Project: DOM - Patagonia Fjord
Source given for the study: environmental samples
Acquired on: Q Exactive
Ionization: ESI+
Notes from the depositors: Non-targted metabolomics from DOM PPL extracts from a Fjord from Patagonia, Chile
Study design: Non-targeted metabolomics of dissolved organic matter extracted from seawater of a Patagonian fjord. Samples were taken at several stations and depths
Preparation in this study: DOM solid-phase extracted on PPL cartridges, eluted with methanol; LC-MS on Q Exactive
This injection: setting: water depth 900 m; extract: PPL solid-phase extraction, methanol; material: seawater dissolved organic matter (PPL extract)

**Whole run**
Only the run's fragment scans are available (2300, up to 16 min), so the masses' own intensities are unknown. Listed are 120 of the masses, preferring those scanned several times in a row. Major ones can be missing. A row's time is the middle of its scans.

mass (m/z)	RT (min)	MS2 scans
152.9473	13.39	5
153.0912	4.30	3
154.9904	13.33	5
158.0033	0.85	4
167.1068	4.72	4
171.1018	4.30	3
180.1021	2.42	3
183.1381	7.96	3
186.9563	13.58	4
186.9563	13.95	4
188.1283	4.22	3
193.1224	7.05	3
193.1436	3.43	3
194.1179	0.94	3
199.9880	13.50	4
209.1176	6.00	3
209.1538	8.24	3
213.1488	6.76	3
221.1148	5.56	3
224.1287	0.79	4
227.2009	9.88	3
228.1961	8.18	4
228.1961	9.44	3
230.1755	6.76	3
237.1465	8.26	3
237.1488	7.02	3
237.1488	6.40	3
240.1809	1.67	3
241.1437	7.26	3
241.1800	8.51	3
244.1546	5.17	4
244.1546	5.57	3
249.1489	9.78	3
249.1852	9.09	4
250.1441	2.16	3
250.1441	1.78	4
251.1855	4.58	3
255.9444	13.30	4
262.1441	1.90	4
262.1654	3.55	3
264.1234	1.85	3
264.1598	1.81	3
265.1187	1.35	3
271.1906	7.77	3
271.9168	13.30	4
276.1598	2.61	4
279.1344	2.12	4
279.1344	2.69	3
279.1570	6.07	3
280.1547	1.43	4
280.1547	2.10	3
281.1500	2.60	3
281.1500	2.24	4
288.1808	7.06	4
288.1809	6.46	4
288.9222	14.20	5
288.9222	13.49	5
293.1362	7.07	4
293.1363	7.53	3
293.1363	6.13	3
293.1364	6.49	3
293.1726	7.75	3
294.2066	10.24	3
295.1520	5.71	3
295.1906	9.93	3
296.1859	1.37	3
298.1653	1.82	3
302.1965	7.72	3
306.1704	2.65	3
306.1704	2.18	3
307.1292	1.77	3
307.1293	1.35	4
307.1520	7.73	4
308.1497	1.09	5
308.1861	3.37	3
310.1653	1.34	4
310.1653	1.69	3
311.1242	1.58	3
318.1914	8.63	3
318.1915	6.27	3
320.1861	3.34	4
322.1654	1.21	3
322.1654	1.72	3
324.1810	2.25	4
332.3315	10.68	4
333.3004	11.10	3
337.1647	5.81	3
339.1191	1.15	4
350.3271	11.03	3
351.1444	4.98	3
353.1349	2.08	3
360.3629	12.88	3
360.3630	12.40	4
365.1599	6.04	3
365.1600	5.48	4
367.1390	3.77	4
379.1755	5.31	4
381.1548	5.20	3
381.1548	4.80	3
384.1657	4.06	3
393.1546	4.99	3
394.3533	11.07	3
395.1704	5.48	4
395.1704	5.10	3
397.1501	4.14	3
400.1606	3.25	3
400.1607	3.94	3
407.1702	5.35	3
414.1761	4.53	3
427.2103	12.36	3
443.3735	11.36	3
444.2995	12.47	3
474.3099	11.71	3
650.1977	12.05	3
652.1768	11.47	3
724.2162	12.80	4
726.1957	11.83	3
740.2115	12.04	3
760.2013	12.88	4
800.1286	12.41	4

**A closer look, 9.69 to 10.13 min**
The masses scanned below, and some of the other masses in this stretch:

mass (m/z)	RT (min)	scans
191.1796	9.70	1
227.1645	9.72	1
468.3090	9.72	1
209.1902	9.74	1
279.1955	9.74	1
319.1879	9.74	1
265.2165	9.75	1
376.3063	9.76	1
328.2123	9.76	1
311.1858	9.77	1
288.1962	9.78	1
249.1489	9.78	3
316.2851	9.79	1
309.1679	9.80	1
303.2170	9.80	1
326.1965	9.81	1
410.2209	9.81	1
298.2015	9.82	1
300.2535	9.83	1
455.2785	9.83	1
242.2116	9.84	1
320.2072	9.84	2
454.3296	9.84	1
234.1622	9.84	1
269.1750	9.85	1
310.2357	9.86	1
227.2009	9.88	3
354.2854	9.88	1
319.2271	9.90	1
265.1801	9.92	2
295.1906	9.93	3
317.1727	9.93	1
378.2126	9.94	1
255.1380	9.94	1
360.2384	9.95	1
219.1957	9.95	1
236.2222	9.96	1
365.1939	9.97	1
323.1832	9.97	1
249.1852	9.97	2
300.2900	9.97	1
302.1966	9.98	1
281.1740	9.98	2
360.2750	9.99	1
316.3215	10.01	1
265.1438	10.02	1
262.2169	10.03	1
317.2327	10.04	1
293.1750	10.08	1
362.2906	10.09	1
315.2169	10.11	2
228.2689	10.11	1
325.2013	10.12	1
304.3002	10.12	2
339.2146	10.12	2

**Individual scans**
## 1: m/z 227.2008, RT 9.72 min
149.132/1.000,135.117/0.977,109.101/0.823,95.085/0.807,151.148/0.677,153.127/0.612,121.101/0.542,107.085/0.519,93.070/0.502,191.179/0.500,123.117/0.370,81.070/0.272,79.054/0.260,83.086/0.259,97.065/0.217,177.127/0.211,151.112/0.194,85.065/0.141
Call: Ion formula C14H27O2+; adduct and structure open.

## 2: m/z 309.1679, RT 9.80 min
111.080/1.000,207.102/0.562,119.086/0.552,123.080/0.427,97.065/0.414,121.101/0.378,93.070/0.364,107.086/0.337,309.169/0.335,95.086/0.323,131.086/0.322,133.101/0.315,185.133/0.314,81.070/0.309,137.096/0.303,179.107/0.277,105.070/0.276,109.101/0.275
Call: Best ion formula, uncertain: C15H26NaO5+. Another ion of the same compound would help confirm this.

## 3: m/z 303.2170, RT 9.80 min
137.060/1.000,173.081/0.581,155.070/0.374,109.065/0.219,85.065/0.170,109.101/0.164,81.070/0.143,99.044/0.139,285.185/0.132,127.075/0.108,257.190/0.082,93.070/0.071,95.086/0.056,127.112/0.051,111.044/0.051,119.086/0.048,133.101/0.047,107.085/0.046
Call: Best ion formula, uncertain: C16H31O5+.

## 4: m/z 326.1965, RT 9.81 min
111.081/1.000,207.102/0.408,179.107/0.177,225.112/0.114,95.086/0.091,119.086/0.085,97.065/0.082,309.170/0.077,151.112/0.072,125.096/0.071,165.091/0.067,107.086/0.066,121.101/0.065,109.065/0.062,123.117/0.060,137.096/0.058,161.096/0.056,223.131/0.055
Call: Likely formula C17H24O5 ([M+NH4]+, ion C17H28NO5+).

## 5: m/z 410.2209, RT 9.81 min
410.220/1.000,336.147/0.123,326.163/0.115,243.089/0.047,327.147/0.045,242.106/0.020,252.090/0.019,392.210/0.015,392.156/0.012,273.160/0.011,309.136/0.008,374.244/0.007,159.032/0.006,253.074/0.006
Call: Mass differences fit H2O to 392.210. Best ion formula, uncertain: C21H33ClN3O3+.

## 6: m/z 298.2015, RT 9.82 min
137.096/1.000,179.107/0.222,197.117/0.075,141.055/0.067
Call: Ion formula C16H28NO4+; adduct and structure open.

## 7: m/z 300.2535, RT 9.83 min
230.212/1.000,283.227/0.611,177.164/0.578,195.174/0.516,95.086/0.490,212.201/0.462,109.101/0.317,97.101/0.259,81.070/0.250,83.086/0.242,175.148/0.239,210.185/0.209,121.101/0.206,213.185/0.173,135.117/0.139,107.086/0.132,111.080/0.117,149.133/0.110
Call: Best ion formula, uncertain: C17H34NO3+.

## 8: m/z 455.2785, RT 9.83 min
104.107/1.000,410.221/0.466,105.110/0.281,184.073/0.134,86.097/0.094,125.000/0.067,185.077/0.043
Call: Mass differences fit C2H7N to 410.221. Fragments with one fitting formula: 104.107 C5H14NO+, 86.097 C5H12N+. Commonly read as 104.107 (choline), though other structures fit.

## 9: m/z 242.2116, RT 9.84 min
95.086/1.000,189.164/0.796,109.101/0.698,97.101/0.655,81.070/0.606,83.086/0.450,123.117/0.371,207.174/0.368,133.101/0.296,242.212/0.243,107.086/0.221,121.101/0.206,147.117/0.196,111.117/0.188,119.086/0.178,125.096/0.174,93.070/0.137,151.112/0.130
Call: Ion formula C14H28NO2+; adduct and structure open.

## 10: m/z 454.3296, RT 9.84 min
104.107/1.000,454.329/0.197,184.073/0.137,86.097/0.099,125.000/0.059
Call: Probably LPC O-14:0, C22H48NO6P, as [M+H]+.

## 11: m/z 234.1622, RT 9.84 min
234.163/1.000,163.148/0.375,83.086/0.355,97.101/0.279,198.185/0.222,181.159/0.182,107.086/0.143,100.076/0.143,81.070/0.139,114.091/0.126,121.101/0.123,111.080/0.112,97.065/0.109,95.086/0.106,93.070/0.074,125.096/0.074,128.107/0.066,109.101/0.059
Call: Mass differences fit HCl to 198.185. Best ion formula, uncertain: C12H25ClNO+.

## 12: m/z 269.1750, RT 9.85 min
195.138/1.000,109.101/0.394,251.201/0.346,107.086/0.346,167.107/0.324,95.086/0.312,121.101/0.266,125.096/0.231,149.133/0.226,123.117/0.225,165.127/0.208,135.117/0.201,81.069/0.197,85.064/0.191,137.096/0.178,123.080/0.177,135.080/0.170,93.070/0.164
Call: Mass differences fit C6H10O4 to 123.117. Likely formula C15H24O4 ([M+H]+, ion C15H25O4+).

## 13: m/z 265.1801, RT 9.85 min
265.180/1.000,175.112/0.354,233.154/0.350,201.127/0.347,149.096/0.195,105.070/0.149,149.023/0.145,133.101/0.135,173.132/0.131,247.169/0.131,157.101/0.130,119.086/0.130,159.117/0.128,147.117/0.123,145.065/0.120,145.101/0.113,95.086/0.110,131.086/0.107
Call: Ion formula C16H25O3+; adduct and structure open.

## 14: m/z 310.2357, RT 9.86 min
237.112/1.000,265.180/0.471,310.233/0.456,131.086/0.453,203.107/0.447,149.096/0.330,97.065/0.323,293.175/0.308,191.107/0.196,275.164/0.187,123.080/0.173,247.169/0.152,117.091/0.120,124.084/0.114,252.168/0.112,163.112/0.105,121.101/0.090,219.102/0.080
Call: Fragments with one fitting formula: 163.112 C11H15O+, 117.091 C6H13O2+, 97.065 C6H9O+.

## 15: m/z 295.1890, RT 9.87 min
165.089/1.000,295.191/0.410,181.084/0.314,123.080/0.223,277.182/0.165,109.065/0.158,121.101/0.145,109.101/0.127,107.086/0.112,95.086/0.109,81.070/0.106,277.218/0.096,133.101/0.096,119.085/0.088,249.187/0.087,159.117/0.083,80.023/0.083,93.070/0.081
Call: Best ion formula, uncertain: C15H28NaO4+. Another ion of the same compound would help confirm this.

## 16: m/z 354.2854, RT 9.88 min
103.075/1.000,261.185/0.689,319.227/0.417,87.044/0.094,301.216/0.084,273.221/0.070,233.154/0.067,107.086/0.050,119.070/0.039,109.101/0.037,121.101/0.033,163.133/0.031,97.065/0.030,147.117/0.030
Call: Best ion formula, uncertain: C17H40NO6+. The call may need more than this one scan. Much of the strong signal is not assigned to this ion.

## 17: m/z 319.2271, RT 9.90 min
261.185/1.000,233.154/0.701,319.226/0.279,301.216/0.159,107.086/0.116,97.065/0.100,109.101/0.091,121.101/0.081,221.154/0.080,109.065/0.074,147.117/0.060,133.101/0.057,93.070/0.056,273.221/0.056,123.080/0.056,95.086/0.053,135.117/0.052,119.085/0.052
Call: Ion formula C20H31O3+; adduct and structure open.

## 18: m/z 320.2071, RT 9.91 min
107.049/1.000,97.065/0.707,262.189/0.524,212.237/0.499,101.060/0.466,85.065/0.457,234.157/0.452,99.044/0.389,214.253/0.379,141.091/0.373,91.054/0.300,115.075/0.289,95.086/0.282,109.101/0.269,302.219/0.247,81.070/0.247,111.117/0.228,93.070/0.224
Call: Ion formula C15H30NO6+; adduct and structure open. Another ion of the same compound would help confirm this.

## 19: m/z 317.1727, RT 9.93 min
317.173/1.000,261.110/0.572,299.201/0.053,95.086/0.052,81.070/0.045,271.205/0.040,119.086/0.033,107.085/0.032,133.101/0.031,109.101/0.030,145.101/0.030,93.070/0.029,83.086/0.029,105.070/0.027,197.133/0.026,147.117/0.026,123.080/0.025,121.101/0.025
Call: Mass differences fit C4H8 to 261.110. Likely formula C17H26O4 ([M+Na]+, ion C17H26NaO4+).

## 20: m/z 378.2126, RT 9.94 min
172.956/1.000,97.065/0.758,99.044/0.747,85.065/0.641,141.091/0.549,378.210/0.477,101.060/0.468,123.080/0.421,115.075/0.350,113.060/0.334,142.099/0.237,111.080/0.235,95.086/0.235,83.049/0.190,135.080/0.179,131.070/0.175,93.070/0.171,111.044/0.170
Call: Ion formula C17H32NO8+; adduct and structure open.
Candidates for C17H28O8 [M+NH4]+, with the chance of each: C(OCC(COCC1CO1)(COCC1CO1)COCC1CO1)C1CO1, p=0.25; none of these, p=0.75

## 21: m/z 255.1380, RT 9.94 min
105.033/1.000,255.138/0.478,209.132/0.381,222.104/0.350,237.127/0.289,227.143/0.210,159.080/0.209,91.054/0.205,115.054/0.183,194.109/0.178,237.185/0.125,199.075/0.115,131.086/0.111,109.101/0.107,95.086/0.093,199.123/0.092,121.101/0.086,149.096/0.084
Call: Ion formula C17H19O2+; adduct and structure open.

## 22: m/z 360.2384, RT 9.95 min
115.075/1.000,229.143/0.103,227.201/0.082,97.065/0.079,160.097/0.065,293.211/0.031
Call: Ion formula C18H34NO6+; adduct and structure open.

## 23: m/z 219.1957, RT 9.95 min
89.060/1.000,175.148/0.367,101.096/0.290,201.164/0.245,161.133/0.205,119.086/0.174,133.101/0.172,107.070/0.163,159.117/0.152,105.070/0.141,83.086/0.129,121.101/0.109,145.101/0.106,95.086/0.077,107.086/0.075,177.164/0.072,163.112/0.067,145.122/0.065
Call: Tentatively 1-[2-(2-butoxyethoxy)ethoxy]butane, CCCCOCCOCCOCCCC or a related isomer (C12H26O3, [M+H]+). Class: Organooxygen compounds.

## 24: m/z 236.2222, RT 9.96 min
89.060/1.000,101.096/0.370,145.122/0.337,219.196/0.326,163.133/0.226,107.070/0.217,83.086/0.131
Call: Comes out with scan 23, and the two masses fit one molecule, C12H26O3, as [M+H]+ there and [M+NH4]+ here. Mass differences fit NH3 to 219.196. [M+NH4]+ of C12H26O3, probably 1-[2-(2-butoxyethoxy)ethoxy]butane, CCCCOCCOCCOCCCC. Class: Organooxygen compounds.
Candidates for C12H26O3 [M+NH4]+, with the chance of each: 1-[2-(2-butoxyethoxy)ethoxy]butane, CCCCOCCOCCOCCCC, p=0.80; none of these, p=0.20

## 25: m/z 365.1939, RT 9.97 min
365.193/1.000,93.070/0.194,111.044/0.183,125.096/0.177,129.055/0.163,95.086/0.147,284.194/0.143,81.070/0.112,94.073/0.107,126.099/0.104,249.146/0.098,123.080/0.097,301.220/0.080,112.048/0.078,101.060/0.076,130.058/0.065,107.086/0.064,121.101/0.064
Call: Best ion formula, uncertain: C18H30NaO6+. Another ion of the same compound would help confirm this.

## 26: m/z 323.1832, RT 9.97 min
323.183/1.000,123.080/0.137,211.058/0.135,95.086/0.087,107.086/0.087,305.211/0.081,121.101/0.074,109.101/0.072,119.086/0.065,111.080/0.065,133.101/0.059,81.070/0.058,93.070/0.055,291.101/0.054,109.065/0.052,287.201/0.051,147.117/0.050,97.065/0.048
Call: Fragments with one fitting formula: 119.086 C9H11+, 111.080 C7H11O+, 109.101 C8H13+, 107.086 C8H11+, 95.086 C7H11+. Tentative formulas, best first: C16H28NaO5+, score 0.09.

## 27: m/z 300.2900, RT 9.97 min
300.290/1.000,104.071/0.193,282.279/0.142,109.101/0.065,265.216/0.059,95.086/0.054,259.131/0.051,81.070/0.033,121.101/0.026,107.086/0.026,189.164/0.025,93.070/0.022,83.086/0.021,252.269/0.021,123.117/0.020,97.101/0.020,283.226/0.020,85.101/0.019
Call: Likely formula C18H37NO2 ([M+H]+, ion C18H38NO2+).

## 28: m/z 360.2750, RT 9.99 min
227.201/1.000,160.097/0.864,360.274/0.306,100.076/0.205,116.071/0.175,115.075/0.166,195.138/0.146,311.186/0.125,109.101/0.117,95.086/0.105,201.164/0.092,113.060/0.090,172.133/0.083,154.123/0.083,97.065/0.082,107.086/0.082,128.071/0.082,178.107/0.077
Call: Likely formula C19H37NO5 ([M+H]+, ion C19H38NO5+).

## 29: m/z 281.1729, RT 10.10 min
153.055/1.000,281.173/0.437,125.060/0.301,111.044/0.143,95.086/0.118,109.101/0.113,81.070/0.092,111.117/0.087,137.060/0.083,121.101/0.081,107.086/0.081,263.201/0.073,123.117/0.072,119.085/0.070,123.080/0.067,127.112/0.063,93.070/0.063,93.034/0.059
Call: Best ion formula, uncertain: C14H26NaO4+. Another ion of the same compound would help confirm this.

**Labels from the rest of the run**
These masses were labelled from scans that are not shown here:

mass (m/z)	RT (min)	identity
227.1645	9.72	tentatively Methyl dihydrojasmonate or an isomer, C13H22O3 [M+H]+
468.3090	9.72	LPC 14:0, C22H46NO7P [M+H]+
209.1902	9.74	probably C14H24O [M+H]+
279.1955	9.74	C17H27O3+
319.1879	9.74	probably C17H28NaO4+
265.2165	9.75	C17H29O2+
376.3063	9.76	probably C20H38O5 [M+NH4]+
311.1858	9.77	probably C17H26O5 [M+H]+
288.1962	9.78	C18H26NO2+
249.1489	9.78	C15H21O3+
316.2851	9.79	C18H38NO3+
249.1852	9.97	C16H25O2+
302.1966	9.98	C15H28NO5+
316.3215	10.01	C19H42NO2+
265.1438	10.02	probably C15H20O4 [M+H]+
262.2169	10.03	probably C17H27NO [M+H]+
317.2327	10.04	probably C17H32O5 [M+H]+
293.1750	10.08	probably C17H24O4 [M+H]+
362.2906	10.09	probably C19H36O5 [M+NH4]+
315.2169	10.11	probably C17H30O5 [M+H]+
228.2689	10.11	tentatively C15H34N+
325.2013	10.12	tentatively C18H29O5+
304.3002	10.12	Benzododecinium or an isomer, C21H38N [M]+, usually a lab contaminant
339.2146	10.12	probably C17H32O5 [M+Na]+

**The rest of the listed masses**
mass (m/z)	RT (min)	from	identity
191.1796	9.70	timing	probably [M+H-H2O]+ of the molecule that gives 209.1902 (C14H24O)
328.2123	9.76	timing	probably [M+NH4]+ of the molecule that gives 311.1858 (C17H26O5)
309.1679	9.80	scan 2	tentatively C15H26NaO5+
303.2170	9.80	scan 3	tentatively C16H31O5+
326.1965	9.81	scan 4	probably C17H24O5 [M+NH4]+
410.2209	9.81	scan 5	tentatively C21H33ClN3O3+
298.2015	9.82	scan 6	C16H28NO4+
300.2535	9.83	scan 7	tentatively C17H34NO3+
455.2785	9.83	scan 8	unknown
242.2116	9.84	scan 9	C14H28NO2+
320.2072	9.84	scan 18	probably C15H30NO6+
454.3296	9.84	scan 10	likely LPC O-14:0, C22H48NO6P [M+H]+
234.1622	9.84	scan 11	tentatively C12H25ClNO+
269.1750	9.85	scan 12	probably C15H24O4 [M+H]+
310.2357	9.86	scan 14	unknown
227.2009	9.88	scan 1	C14H27O2+
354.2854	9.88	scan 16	tentatively C17H40NO6+ (the spectrum may be mixed)
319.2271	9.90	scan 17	C20H31O3+
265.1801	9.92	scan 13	C16H25O3+
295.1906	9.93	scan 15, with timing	tentatively C15H28NaO4+, though it may just be [M+H]+ of the molecule that gives 317.1727 (C17H26O4)
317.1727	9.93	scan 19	probably C17H26O4 [M+Na]+
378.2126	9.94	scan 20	C17H32NO8+
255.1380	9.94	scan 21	C17H19O2+
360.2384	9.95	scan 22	C18H34NO6+
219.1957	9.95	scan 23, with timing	probably [M+H]+ of the molecule that gives 236.2222 (likely 1-[2-(2-butoxyethoxy)ethoxy]butane), usually a lab contaminant
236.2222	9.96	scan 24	likely 1-[2-(2-butoxyethoxy)ethoxy]butane, C12H26O3 [M+NH4]+, usually a lab contaminant
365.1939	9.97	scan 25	tentatively C18H30NaO6+
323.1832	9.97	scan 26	unknown
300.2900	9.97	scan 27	probably C18H37NO2 [M+H]+
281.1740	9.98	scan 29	tentatively C14H26NaO4+
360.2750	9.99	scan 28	probably C19H37NO5 [M+H]+

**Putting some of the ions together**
- At 9.74 min, 2 masses probably come from one molecule, C14H24O: 209.1902 [M+H]+ and 191.1796 [M+H-H2O]+.
- At 9.77 min, 2 masses probably come from one molecule, C17H26O5: 311.1858 [M+H]+ and 328.2123 [M+NH4]+.
- At 9.96 min, 2 masses probably come from one molecule, likely 1-[2-(2-butoxyethoxy)ethoxy]butane (C12H26O3), usually a lab contaminant: 236.2222 [M+NH4]+ and 219.1957 [M+H]+.